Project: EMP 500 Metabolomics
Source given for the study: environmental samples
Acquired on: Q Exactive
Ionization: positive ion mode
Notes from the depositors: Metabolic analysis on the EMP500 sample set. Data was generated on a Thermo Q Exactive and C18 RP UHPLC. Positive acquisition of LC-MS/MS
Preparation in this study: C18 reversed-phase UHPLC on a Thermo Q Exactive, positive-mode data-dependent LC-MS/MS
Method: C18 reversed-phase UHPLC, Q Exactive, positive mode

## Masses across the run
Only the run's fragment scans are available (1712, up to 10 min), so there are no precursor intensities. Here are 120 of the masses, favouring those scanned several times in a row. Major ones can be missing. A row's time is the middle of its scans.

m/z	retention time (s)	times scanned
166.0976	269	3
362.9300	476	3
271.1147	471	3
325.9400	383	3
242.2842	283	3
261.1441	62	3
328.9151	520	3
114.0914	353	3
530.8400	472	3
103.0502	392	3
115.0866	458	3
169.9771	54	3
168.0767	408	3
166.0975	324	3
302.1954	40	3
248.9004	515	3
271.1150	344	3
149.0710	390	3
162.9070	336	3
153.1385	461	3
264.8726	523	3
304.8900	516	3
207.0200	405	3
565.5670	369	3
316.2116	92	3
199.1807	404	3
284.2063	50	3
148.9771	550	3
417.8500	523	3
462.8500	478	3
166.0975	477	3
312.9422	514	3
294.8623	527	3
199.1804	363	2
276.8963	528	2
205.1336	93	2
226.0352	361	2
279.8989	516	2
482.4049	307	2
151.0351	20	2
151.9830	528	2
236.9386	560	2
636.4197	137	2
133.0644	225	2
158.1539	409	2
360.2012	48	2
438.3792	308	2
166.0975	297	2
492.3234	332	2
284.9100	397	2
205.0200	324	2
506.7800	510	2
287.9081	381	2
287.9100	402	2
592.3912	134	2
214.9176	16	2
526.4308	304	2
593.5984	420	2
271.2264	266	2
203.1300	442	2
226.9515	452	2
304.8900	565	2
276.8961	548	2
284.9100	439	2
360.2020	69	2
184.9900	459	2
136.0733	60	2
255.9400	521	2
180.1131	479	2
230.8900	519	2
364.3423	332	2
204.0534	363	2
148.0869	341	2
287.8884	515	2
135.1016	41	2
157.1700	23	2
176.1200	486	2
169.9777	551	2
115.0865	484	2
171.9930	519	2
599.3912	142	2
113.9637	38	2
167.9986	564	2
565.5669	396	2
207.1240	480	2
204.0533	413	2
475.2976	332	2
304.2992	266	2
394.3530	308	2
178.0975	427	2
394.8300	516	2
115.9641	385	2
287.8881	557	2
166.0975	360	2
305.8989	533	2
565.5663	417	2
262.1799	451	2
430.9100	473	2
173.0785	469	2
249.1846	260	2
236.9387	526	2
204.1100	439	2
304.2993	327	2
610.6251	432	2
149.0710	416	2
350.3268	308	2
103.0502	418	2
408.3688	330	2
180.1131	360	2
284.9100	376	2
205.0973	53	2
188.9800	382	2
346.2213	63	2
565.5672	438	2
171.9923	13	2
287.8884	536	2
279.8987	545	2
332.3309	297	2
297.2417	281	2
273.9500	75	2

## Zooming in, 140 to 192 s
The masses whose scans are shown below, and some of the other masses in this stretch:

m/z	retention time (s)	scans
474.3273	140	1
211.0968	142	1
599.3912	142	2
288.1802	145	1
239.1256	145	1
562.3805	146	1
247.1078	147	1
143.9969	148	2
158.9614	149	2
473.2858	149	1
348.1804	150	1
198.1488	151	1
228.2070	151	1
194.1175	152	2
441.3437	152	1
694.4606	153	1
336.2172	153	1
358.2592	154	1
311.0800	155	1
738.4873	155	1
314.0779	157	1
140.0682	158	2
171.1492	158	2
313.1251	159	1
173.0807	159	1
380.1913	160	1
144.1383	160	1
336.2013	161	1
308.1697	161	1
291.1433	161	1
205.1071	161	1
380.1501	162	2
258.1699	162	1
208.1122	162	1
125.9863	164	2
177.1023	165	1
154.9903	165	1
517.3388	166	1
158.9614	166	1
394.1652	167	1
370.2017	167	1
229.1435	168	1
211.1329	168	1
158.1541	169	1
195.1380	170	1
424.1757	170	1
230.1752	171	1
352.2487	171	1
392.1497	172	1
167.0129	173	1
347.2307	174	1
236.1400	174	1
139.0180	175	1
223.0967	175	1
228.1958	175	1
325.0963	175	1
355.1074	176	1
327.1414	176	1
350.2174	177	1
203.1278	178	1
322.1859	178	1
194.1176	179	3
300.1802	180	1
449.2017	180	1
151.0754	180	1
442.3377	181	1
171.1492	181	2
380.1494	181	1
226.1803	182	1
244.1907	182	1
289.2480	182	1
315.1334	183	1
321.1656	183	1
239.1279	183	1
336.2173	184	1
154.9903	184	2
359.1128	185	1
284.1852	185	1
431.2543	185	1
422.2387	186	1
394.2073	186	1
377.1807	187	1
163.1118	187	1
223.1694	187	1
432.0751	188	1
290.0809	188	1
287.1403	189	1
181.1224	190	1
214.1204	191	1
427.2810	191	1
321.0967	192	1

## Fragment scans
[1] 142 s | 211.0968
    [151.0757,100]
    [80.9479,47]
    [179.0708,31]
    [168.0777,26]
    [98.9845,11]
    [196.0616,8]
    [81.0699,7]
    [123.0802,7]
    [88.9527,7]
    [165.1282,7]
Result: Likely formula C11H14O4 ([M+H]+, ion C11H15O4+). (p = 0.86).
Peak assignments: m/z 179.0708 C10H11O3+ (loss of CH4O); m/z 168.0777 C9H12O3+•; m/z 151.0757 C9H11O2+ (loss of C2H4O2); m/z 123.0802 C8H11O+ (loss of C3H4O3); m/z 81.0699 C6H9+
Ranked candidates for C11H14O4 [M+H]+: COc1ccc(CCC(=O)O)cc1OC: 0.22; 3-(3-hydroxy-5-methoxy-4-methylphenyl)propanoic acid, COc1cc(CCC(=O)O)cc(O)c1C: 0.04; other: 0.74

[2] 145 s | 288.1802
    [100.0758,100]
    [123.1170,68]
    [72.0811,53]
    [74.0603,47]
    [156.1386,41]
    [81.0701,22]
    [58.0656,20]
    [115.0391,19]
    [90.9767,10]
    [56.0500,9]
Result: [M+H]+ of C14H25NO5, probably COC(=O)CCC(=O)OC1CC(C)(C)N(O)C(C)(C)C1. (p = 0.73).
Peak assignments: m/z 156.1386 C9H18NO+ (*C1CC(C)(C)N(O)C(C)(C)C1); m/z 123.1170 C9H15+; m/z 115.0391 C5H7O3+ (*C(=O)CCC(=O)OC); m/z 100.0758 C5H10NO+; m/z 81.0701 C6H9+; m/z 74.0603 C3H8NO+; m/z 72.0811 C4H10N+; m/z 58.0656 C3H8N+; m/z 56.0500 C3H6N+
Ranked candidates for C14H25NO5 [M+H]+: COC(=O)CCC(=O)OC1CC(C)(C)N(O)C(C)(C)C1: 0.73; other: 0.27

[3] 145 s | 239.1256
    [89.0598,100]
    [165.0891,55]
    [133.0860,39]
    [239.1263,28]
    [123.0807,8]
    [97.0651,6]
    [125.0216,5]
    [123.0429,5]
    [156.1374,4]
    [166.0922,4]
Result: Likely formula C11H20O4 ([M+Na]+, ion C11H20NaO4+). A better scan would help confirm this. (p = 0.81).
Peak assignments: m/z 239.1263 C11H20NaO4+ precursor; m/z 165.0891 C8H14NaO2+ (loss of C3H6O2); m/z 133.0860 C6H13O3+; m/z 125.0216 C4H6NaO3+; m/z 123.0807 C8H11O+; m/z 97.0651 C6H9O+; m/z 89.0598 C4H9O2+

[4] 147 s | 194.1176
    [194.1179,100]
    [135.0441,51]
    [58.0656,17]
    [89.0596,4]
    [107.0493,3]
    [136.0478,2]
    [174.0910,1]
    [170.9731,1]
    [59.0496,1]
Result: Likely formula C11H16NO2 ([M]+, ion C11H16NO2+). (p = 0.87).
Peak assignments: m/z 194.1179 C11H16NO2+ precursor; m/z 135.0441 C8H7O2+ (loss of C3H9N); m/z 107.0493 C7H7O+ (loss of C4H9NO); m/z 58.0656 C3H8N+
Ranked candidates for C11H16NO2 [M]+: (4-carboxyphenyl)methyl-trimethylazanium, C[N+](C)(C)Cc1ccc(C(=O)O)cc1: 0.57; (3-carboxyphenyl)methyl-trimethylazanium, C[N+](C)(C)Cc1cccc(C(=O)O)c1: 0.06; other: 0.37

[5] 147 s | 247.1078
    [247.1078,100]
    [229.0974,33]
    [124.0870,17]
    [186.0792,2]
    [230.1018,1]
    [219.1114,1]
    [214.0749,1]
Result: Likely formula C13H14N2O3 ([M+H]+, ion C13H15N2O3+). (p = 0.92).
Peak assignments: m/z 247.1078 C13H15N2O3+ precursor; m/z 229.0974 C13H13N2O2+ (loss of H2O)
Ranked candidates for C13H14N2O3 [M+H]+: Caerulomycin G, COc1cc(CO)nc(-c2ccccn2)c1OC: 0.22; other: 0.78

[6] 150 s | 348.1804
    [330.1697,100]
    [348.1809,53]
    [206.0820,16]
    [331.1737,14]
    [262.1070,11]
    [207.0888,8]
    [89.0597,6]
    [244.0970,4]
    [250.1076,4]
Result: Ion formula C19H26NO5+; adduct and structure open. (p = 0.97).
Peak assignments: m/z 348.1809 C19H26NO5+ precursor; m/z 330.1697 C19H24NO4+ (loss of H2O); m/z 262.1070 C14H16NO4+ (loss of C5H10O); m/z 206.0820 C11H12NO3+

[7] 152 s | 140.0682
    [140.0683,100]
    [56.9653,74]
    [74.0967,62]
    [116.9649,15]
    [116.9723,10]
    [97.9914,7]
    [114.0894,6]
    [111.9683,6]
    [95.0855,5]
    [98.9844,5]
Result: Unknown.

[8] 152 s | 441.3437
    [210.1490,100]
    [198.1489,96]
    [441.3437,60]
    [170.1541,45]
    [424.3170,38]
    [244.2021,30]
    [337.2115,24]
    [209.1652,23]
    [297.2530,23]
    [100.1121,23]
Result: Likely formula C23H44N4O4 ([M+H]+, ion C23H45N4O4+). (p = 0.98).
Peak assignments: m/z 441.3437 C23H45N4O4+ precursor; m/z 424.3170 C23H42N3O4+ (loss of NH3); m/z 297.2530 C17H33N2O2+; m/z 244.2021 C12H26N3O2+; m/z 210.1490 C12H20NO2+; m/z 209.1652 C12H21N2O+; m/z 198.1489 C11H20NO2+; m/z 170.1541 C10H20NO+; m/z 100.1121 C6H14N+

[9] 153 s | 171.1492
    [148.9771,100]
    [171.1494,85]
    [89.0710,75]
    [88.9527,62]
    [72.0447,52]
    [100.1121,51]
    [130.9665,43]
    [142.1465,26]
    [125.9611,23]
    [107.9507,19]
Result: Likely formula C9H18N2O ([M+H]+, ion C9H19N2O+).

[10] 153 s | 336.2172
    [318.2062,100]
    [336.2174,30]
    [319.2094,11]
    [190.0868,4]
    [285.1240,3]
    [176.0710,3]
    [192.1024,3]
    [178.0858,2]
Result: Likely formula C19H29NO4 ([M+H]+, ion C19H30NO4+). (p = 0.85).
Peak assignments: m/z 336.2174 C19H30NO4+ precursor; m/z 318.2062 C19H28NO3+ (loss of H2O)
Ranked candidates for C19H29NO4 [M+H]+: Cinnabaramide A, CCCCCCC1C(=O)NC2(C(O)C3C=CCCC3)C(=O)OC12C: 0.28; other: 0.72

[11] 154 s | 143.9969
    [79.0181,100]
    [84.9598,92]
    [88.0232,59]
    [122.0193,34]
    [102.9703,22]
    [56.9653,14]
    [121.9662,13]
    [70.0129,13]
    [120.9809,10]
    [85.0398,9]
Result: Small ions: 79.0181 C5H3O+.

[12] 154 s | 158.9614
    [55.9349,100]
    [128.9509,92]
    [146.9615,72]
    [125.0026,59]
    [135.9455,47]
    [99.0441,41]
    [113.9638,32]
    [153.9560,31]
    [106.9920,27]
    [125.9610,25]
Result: Reads as salt cluster ion. (p = 0.80)

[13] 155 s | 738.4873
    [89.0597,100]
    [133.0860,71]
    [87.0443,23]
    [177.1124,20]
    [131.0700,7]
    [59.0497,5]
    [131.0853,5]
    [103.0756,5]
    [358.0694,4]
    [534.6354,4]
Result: Likely formula C33H68O16 ([M+NH4]+, ion C33H72NO16+). (p = 0.79). Likely class: Organooxygen compounds.
Peak assignments: m/z 177.1124 C8H17O4+; m/z 133.0860 C6H13O3+; m/z 131.0853 C10H11+; m/z 131.0700 C6H11O3+; m/z 103.0756 C5H11O2+; m/z 89.0597 C4H9O2+; m/z 87.0443 C4H7O2+; m/z 59.0497 C3H7O+
Ranked candidates for C33H68O16 [M+NH4]+: CCCOCCOCCOCCOCCOCCOCCOCCOCCOCCOCCOCCOCCOCCOCCOCCO: 0.20; other: 0.80

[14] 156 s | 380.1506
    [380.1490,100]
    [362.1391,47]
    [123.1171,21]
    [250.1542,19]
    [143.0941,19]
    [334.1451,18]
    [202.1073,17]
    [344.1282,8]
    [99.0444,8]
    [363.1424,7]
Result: Ion formula probably C22H22NO5+. A better scan would help confirm this. (p = 0.76).
Peak assignments: m/z 380.1490 C22H22NO5+ precursor; m/z 362.1391 C22H20NO4+ (loss of H2O); m/z 344.1282 C22H18NO3+ (loss of 2 H2O); m/z 334.1451 C21H20NO3+ (loss of CH2O2); m/z 123.1171 C9H15+; m/z 99.0444 C5H7O2+

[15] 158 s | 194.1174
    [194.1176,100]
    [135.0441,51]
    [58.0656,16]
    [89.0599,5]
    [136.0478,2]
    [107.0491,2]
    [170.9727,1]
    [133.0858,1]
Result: Likely formula C11H16NO2 ([M]+, ion C11H16NO2+). (p = 0.88).
Peak assignments: m/z 194.1176 C11H16NO2+ precursor; m/z 135.0441 C8H7O2+ (loss of C3H9N); m/z 58.0656 C3H8N+
Ranked candidates for C11H16NO2 [M]+: (4-carboxyphenyl)methyl-trimethylazanium, C[N+](C)(C)Cc1ccc(C(=O)O)cc1: 0.57; (3-carboxyphenyl)methyl-trimethylazanium, C[N+](C)(C)Cc1cccc(C(=O)O)c1: 0.06; other: 0.37

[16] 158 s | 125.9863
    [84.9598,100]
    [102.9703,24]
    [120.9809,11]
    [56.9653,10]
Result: Likely calcium adduct ion: CaC3H4NO2+. (p = 0.65)

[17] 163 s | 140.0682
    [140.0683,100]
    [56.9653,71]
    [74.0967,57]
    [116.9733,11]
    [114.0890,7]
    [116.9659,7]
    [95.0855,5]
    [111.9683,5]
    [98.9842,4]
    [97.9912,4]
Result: Not annotated.

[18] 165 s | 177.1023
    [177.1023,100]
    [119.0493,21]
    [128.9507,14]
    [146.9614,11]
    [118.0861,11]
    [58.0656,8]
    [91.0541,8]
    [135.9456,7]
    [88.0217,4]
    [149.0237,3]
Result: Likely formula C10H12N2O ([M+H]+, ion C10H13N2O+).

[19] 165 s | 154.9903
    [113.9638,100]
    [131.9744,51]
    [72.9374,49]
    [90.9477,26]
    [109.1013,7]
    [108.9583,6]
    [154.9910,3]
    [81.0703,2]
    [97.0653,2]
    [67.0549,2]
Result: Reads as inorganic or metal-containing ion. (p = 0.80)

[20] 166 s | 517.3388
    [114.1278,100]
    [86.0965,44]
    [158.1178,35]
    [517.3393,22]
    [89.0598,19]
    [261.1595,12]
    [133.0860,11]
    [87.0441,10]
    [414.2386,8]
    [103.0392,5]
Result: Likely formula C28H44N4O5 ([M+H]+, ion C28H45N4O5+). (p = 0.81). Likely class: Carboxylic acids and derivatives.
Peak assignments: m/z 517.3393 C28H45N4O5+ precursor; m/z 414.2386 C23H32N3O4+; m/z 261.1595 C15H21N2O2+; m/z 158.1178 C8H16NO2+; m/z 114.1278 C7H16N+; m/z 103.0392 C4H7O3+; m/z 87.0441 C4H7O2+; m/z 86.0965 C5H12N+

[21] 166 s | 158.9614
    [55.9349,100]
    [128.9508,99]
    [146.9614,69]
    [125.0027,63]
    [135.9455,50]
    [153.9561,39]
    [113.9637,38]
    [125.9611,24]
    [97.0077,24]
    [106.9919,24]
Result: Reads as salt cluster ion. (p = 0.80)

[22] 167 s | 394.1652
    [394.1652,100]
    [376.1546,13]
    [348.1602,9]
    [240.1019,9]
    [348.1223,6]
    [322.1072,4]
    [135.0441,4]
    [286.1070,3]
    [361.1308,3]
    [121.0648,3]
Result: Tentatively COc1ccc(C2(O)c3ccc4[nH]c(C)c(OC)c(=O)c4c3C3CCC2O3)cc1 or a related isomer (C23H23NO5, [M+H]+). (p = 0.50). Likely class: Quinolines and derivatives.
Peak assignments: m/z 394.1652 C23H24NO5+ precursor; m/z 376.1546 C23H22NO4+ (loss of H2O); m/z 361.1308 C22H19NO4+•; m/z 348.1602 C22H22NO3+ (loss of CH2O2); m/z 348.1223 C21H18NO4+ (loss of C2H6O); m/z 322.1072 C19H16NO4+ (loss of C4H8O); m/z 286.1070 C16H16NO4+; m/z 240.1019 C15H14NO2+; m/z 135.0441 C8H7O2+; m/z 121.0648 C8H9O+
Ranked candidates for C23H23NO5 [M+H]+: COc1ccc(C2(O)c3ccc4[nH]c(C)c(OC)c(=O)c4c3C3CCC2O3)cc1: 0.22; COc1ccccc1C1(O)c2ccc3[nH]c(C)c(OC)c(=O)c3c2C2CCC1O2: 0.07; COc1cccc(C2(O)c3ccc4[nH]c(C)c(OC)c(=O)c4c3C3CCC2O3)c1: 0.05; other: 0.66

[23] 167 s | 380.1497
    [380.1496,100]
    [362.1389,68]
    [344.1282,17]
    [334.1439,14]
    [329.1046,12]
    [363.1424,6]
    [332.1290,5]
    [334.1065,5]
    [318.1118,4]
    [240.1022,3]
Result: Likely formula C22H21NO5 ([M+H]+, ion C22H22NO5+). (p = 0.95). Likely class: Quinolines and derivatives.
Peak assignments: m/z 380.1496 C22H22NO5+ precursor; m/z 362.1389 C22H20NO4+ (loss of H2O); m/z 344.1282 C22H18NO3+ (loss of 2 H2O); m/z 334.1439 C21H20NO3+ (loss of CH2O2); m/z 334.1065 C20H16NO4+ (loss of C2H6O); m/z 332.1290 C21H18NO3+ (loss of CH4O2); m/z 329.1046 C21H15NO3+•; m/z 318.1118 C20H16NO3+ (loss of C2H6O2); m/z 240.1022 C15H14NO2+
Ranked candidates for C22H21NO5 [M+H]+: COc1c(C)[nH]c2ccc3c(c2c1=O)C1CCC(O1)C3(O)c1ccccc1O (in silico): 0.06; COc1c(CO)[nH]c2ccc3c(c2c1=O)C1CCC(O)C3(c2ccccc2)O1 (in silico): 0.06; COc1c(C)[nH]c2ccc3c(c2c1=O)C1CCC(O1)C3(O)c1cccc(O)c1 (in silico): 0.03; other: 0.85

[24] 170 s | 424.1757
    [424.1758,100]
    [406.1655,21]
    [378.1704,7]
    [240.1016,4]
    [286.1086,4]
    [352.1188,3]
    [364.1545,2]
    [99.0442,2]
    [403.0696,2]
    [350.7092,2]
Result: Ion formula probably C24H26NO6+. (p = 0.87).
Peak assignments: m/z 424.1758 C24H26NO6+ precursor; m/z 406.1655 C24H24NO5+ (loss of H2O); m/z 378.1704 C23H24NO4+ (loss of CH2O2); m/z 364.1545 C22H22NO4+ (loss of C2H4O2); m/z 352.1188 C20H18NO5+ (loss of C4H8O); m/z 286.1086 C16H16NO4+; m/z 240.1016 C15H14NO2+; m/z 99.0442 C5H7O2+

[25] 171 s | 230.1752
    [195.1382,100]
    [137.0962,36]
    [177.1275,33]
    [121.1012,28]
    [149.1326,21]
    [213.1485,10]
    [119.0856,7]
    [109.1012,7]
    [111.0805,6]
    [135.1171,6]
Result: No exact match. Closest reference: 2-((1S)-1-Hydroxypentyl)-4-methoxy-2,3-dihydropyran-6-one, CCCCC(O)C1CC(OC)=CC(=O)O1 ([M+NH4]+ 232.1543), shifted by -1.9793 (+CH2 -O). Ion C12H24NO3+, neutral C12H20O3. Treat the relationship as a lead only.
Peak assignments: m/z 213.1485 C12H21O3+ (loss of NH3); m/z 195.1382 C12H19O2+ (loss of H2O + NH3); m/z 177.1275 C12H17O+ (loss of 2 H2O + NH3); m/z 149.1326 C11H17+; m/z 137.0962 C9H13O+; m/z 135.1171 C10H15+; m/z 121.1012 C9H13+; m/z 119.0856 C9H11+; m/z 111.0805 C7H11O+; m/z 109.1012 C8H13+

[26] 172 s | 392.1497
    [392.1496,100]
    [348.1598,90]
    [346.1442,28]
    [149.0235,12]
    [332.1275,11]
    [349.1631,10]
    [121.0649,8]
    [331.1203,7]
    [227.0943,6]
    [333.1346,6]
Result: Ion formula C23H22NO5+; adduct and structure open. (p = 0.99).
Peak assignments: m/z 392.1496 C23H22NO5+ precursor; m/z 348.1598 C22H22NO3+ (loss of CO2); m/z 346.1442 C22H20NO3+ (loss of CH2O2); m/z 332.1275 C21H18NO3+ (loss of C2H4O2); m/z 149.0235 C8H5O3+; m/z 121.0649 C8H9O+

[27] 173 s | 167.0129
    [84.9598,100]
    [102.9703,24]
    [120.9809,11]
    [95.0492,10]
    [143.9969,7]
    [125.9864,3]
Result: Reads as inorganic or metal-containing ion. (p = 0.80)

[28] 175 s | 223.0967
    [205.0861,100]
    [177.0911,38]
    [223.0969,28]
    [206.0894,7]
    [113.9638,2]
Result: Ion formula C12H15O4+; adduct and structure open. (p = 1.00).
Peak assignments: m/z 223.0969 C12H15O4+ precursor; m/z 205.0861 C12H13O3+ (loss of H2O); m/z 177.0911 C11H13O2+ (loss of CH2O2)

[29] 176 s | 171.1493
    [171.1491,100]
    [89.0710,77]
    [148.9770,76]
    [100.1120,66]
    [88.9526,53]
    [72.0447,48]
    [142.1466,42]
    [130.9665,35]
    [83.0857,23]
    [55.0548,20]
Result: Likely formula C9H18N2O ([M+H]+, ion C9H19N2O+). (p = 0.90).
Peak assignments: m/z 171.1491 C9H19N2O+ precursor; m/z 100.1120 C6H14N+ (loss of C3H5NO); m/z 89.0710 C3H9N2O+ (loss of C6H10); m/z 83.0857 C6H11+ (loss of C3H8N2O); m/z 72.0447 C3H6NO+ (loss of C6H13N); m/z 55.0548 C4H7+
Ranked candidates for C9H18N2O [M+H]+: 3-Cyclohexyl-1,1-dimethylurea, CN(C)C(=O)NC1CCCCC1: 0.32; 1-Cyclohexyl-3-ethylurea, CCNC(=O)NC1CCCCC1: 0.04; other: 0.64

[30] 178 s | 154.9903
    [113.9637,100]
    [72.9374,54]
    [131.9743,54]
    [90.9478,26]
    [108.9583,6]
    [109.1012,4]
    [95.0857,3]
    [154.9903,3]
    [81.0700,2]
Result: Reads as inorganic or metal-containing ion. (p = 0.80)

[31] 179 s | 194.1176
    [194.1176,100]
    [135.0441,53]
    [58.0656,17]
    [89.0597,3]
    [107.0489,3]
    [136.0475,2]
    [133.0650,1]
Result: Likely formula C11H16NO2 ([M]+, ion C11H16NO2+). (p = 0.88).
Peak assignments: m/z 194.1176 C11H16NO2+ precursor; m/z 135.0441 C8H7O2+ (loss of C3H9N); m/z 107.0489 C7H7O+ (loss of C4H9NO); m/z 58.0656 C3H8N+
Ranked candidates for C11H16NO2 [M]+: (4-carboxyphenyl)methyl-trimethylazanium, C[N+](C)(C)Cc1ccc(C(=O)O)cc1: 0.57; (3-carboxyphenyl)methyl-trimethylazanium, C[N+](C)(C)Cc1cccc(C(=O)O)c1: 0.06; other: 0.37

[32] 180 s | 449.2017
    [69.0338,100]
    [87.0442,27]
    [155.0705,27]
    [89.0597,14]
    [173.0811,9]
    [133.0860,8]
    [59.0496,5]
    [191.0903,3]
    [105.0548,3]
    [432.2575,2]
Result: [M+H]+ of C20H32O11, probably CC(O)CC(=O)OC(C)CC(=O)OC(C)CC(=O)OC(C)CC(=O)OC(C)CC(=O)O. (p = 0.76). Likely class: Carboxylic acids and derivatives.
Peak assignments: m/z 173.0811 C8H13O4+; m/z 155.0705 C8H11O3+; m/z 133.0860 C6H13O3+ (*C(C)OC(=O)CC(C)O); m/z 89.0597 C4H9O2+; m/z 87.0442 C4H7O2+; m/z 69.0338 C4H5O+; m/z 59.0496 C3H7O+
Ranked candidates for C20H32O11 [M+H]+: CC(O)CC(=O)OC(C)CC(=O)OC(C)CC(=O)OC(C)CC(=O)OC(C)CC(=O)O: 0.76; other: 0.24

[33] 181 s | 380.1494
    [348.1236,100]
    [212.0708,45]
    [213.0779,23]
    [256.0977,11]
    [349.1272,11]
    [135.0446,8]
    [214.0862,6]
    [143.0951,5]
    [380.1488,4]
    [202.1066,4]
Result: Ion formula probably C22H22NO5+. (p = 0.61).
Peak assignments: m/z 380.1488 C22H22NO5+ precursor; m/z 348.1236 C21H18NO4+ (loss of CH4O); m/z 256.0977 C15H14NO3+; m/z 214.0862 C13H12NO2+; m/z 213.0779 C13H11NO2+•; m/z 212.0708 C13H10NO2+; m/z 135.0446 C8H7O2+
Ranked candidates for C22H21NO5 [M+H]+: Angoline, COc1ccc2c(c1OC)C(OC)N(C)c1c-2ccc2cc3c(cc12)OCO3: 0.35; COc1cc2c(cc1OC)C(OC)N(C)c1c-2ccc2cc3c(cc12)OCO3: 0.07; COCCN1C(=O)c2oc3cc(C)cc(C)c3c(=O)c2C1c1cccc(O)c1: 0.05; other: 0.53

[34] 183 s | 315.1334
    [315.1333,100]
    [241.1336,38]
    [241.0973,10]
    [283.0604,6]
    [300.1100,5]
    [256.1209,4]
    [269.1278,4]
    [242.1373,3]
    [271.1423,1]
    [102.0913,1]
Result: Likely formula C17H18N2O4 ([M+H]+, ion C17H19N2O4+). (p = 0.95).
Peak assignments: m/z 315.1333 C17H19N2O4+ precursor; m/z 300.1100 C16H16N2O4+•; m/z 269.1278 C16H17N2O2+ (loss of CH2O2); m/z 256.1209 C15H16N2O2+•; m/z 241.1336 C15H17N2O+ (loss of C2H2O3); m/z 241.0973 C14H13N2O2+ (loss of C3H6O2)

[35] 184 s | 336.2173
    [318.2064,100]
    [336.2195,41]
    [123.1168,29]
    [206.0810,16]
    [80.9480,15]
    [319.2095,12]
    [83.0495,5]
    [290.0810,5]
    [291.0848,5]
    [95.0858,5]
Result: Ion formula probably C19H30NO4+. (p = 0.84).
Peak assignments: m/z 336.2195 C19H30NO4+ precursor; m/z 318.2064 C19H28NO3+ (loss of H2O); m/z 206.0810 C11H12NO3+; m/z 123.1168 C9H15+; m/z 95.0858 C7H11+; m/z 83.0495 C5H7O+

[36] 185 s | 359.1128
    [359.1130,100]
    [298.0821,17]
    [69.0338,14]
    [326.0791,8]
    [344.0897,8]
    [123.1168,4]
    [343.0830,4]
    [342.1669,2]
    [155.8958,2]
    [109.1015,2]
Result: Likely formula C19H18O7 ([M+H]+, ion C19H19O7+). (p = 0.83). Likely class: Flavonoids.
Peak assignments: m/z 359.1130 C19H19O7+ precursor; m/z 344.0897 C18H16O7+•; m/z 343.0830 C18H15O7+ (loss of CH4); m/z 326.0791 C18H14O6+•; m/z 298.0821 C17H14O5+•; m/z 109.1015 C8H13+; m/z 69.0338 C4H5O+
Ranked candidates for C19H18O7 [M+H]+: COc1cc(-c2cc(=O)c3c(O)c(C)c(O)cc3o2)cc(OC)c1OC: 0.05; COc1cc(OC)cc(-c2oc3cc(OC)cc(OC)c3c(=O)c2O)c1: 0.04; 3'-Hydroxy-4',5',7,8-tetramethoxyflavone, COc1cc(-c2cc(=O)c3ccc(OC)c(OC)c3o2)cc(O)c1OC: 0.04; other: 0.87

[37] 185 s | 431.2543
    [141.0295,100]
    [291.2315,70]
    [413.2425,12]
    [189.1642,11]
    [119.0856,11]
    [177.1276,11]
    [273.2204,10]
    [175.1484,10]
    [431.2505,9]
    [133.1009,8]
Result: Ion formula probably C24H35N2O5+. A better scan would help confirm this. (p = 0.72).
Peak assignments: m/z 431.2505 C24H35N2O5+ precursor; m/z 413.2425 C24H33N2O4+ (loss of H2O); m/z 291.2315 C19H31O2+; m/z 273.2204 C19H29O+; m/z 189.1642 C14H21+; m/z 177.1276 C12H17O+; m/z 175.1484 C13H19+; m/z 141.0295 C5H5N2O3+; m/z 133.1009 C10H13+; m/z 119.0856 C9H11+

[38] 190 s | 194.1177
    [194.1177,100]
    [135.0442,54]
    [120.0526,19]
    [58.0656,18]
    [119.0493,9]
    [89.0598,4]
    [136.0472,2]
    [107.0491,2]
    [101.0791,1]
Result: Likely formula C11H16NO2 ([M]+, ion C11H16NO2+). (p = 0.85).
Peak assignments: m/z 194.1177 C11H16NO2+ precursor; m/z 135.0442 C8H7O2+ (loss of C3H9N); m/z 119.0493 C8H7O+ (loss of C3H9NO); m/z 107.0491 C7H7O+ (loss of C4H9NO); m/z 58.0656 C3H8N+
Ranked candidates for C11H16NO2 [M]+: (4-carboxyphenyl)methyl-trimethylazanium, C[N+](C)(C)Cc1ccc(C(=O)O)cc1: 0.57; (3-carboxyphenyl)methyl-trimethylazanium, C[N+](C)(C)Cc1cccc(C(=O)O)c1: 0.06; other: 0.37

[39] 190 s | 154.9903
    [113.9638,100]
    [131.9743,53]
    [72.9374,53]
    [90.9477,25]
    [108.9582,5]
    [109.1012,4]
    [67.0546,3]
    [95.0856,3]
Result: Reads as inorganic or metal-containing ion. (p = 0.80)

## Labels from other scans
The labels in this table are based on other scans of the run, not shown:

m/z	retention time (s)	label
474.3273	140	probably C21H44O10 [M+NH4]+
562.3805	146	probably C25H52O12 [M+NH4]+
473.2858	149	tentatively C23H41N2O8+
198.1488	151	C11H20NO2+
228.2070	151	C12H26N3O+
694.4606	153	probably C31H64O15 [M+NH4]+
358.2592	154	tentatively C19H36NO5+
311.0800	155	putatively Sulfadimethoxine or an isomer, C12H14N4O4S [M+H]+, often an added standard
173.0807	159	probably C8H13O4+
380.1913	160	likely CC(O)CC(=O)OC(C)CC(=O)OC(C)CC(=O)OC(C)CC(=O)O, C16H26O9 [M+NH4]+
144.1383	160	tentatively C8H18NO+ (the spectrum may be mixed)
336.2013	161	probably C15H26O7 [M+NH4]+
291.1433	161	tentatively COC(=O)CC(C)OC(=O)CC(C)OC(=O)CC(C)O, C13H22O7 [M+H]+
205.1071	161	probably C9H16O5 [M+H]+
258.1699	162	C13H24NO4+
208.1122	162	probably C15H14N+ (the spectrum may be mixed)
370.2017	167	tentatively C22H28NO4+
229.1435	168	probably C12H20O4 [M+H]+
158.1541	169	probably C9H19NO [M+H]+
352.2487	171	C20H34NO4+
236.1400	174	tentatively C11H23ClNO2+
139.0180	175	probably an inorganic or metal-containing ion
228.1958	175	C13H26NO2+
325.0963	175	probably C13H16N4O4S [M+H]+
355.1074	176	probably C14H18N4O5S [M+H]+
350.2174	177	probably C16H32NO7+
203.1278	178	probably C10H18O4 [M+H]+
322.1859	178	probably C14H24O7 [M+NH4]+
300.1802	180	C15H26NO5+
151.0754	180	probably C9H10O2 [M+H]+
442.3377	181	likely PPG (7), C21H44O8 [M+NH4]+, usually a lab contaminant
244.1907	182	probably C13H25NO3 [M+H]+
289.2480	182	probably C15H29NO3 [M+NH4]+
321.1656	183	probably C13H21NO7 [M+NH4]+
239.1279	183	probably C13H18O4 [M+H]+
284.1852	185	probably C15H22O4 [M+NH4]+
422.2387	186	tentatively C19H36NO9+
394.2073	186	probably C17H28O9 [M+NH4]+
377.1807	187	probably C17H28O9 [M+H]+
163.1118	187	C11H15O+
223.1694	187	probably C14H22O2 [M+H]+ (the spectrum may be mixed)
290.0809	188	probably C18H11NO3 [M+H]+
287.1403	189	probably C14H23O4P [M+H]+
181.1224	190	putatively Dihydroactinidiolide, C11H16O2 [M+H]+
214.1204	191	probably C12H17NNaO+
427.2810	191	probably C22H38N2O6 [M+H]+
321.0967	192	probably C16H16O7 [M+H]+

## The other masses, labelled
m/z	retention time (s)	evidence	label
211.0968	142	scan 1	probably C11H14O4 [M+H]+
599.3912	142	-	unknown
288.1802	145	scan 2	likely COC(=O)CCC(=O)OC1CC(C)(C)N(O)C(C)(C)C1, C14H25NO5 [M+H]+, usually a lab contaminant
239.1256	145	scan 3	probably C11H20O4 [M+Na]+
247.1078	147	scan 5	probably C13H14N2O3 [M+H]+
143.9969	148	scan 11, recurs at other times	unknown (perhaps background, or a peak's tail)
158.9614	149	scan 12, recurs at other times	probably a salt cluster ion (perhaps background, or a peak's tail)
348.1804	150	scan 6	C19H26NO5+
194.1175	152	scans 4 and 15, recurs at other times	probably C11H16NO2 [M]+ (perhaps background, or a peak's tail)
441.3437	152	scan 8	probably C23H44N4O4 [M+H]+
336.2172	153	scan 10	probably C19H29NO4 [M+H]+
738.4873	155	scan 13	probably C33H68O16 [M+NH4]+
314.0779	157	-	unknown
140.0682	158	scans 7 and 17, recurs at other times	unknown (perhaps background, or a peak's tail)
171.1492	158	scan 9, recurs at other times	probably C9H18N2O [M+H]+ (perhaps background, or a peak's tail)
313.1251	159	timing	probably [M+Na]+ of the molecule that gives 291.1433 (tentatively COC(=O)CC(C)OC(=O)CC(C)OC(=O)CC(C)O)
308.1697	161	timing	probably [M+NH4]+ of the molecule that gives 291.1433 (tentatively COC(=O)CC(C)OC(=O)CC(C)OC(=O)CC(C)O)
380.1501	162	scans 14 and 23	probably C22H21NO5 [M+H]+
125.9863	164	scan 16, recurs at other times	probably a calcium adduct ion (perhaps background, or a peak's tail)
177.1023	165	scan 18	probably C10H12N2O [M+H]+
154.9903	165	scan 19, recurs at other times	probably an inorganic or metal-containing ion (perhaps background, or a peak's tail)
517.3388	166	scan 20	probably C28H44N4O5 [M+H]+
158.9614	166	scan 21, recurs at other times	probably a salt cluster ion (perhaps background, or a peak's tail)
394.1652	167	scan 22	tentatively COc1ccc(C2(O)c3ccc4[nH]c(C)c(OC)c(=O)c4c3C3CCC2O3)cc1 or an isomer, C23H23NO5 [M+H]+
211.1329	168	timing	probably [M+H-H2O]+ of the molecule that gives 229.1435 (C12H20O4)
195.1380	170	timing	probably [M+H-H2O]+ of the molecule that gives 230.1752 (C12H20O3)
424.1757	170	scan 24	tentatively C24H26NO6+
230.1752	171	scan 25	probably C12H20O3 [M+NH4]+
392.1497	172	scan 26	C23H22NO5+
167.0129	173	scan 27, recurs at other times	probably an inorganic or metal-containing ion (perhaps background, or a peak's tail)
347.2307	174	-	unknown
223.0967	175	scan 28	C12H15O4+
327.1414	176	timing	probably [M+Na]+ of the molecule that gives 322.1859 (C14H24O7)
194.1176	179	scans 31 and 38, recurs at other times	probably C11H16NO2 [M]+ (perhaps background, or a peak's tail)
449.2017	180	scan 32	likely CC(O)CC(=O)OC(C)CC(=O)OC(C)CC(=O)OC(C)CC(=O)OC(C)CC(=O)O, C20H32O11 [M+H]+
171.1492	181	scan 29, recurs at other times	probably C9H18N2O [M+H]+ (perhaps background, or a peak's tail)
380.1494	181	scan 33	tentatively C22H22NO5+
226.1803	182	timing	probably [M+H-H2O]+ of the molecule that gives 244.1907 (C13H25NO3)
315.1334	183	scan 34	probably C17H18N2O4 [M+H]+
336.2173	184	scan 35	tentatively C19H30NO4+
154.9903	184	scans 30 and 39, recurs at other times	probably an inorganic or metal-containing ion (perhaps background, or a peak's tail)
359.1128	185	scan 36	probably C19H18O7 [M+H]+
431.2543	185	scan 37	tentatively C24H35N2O5+
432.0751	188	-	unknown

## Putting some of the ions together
- At 161 s, 3 masses probably come from one molecule, tentatively COC(=O)CC(C)OC(=O)CC(C)OC(=O)CC(C)O (C13H22O7): 291.1433 [M+H]+, 313.1251 [M+Na]+ and 308.1697 [M+NH4]+.
- At 168 s, 2 masses probably come from one molecule, C12H20O4: 229.1435 [M+H]+ and 211.1329 [M+H-H2O]+.
- At 171 s, 2 masses probably come from one molecule, C12H20O3: 230.1752 [M+NH4]+ and 195.1380 [M+H-H2O]+.
- At 178 s, 2 masses probably come from one molecule, C14H24O7: 322.1859 [M+NH4]+ and 327.1414 [M+Na]+.
- At 182 s, 2 masses probably come from one molecule, C13H25NO3: 244.1907 [M+H]+ and 226.1803 [M+H-H2O]+.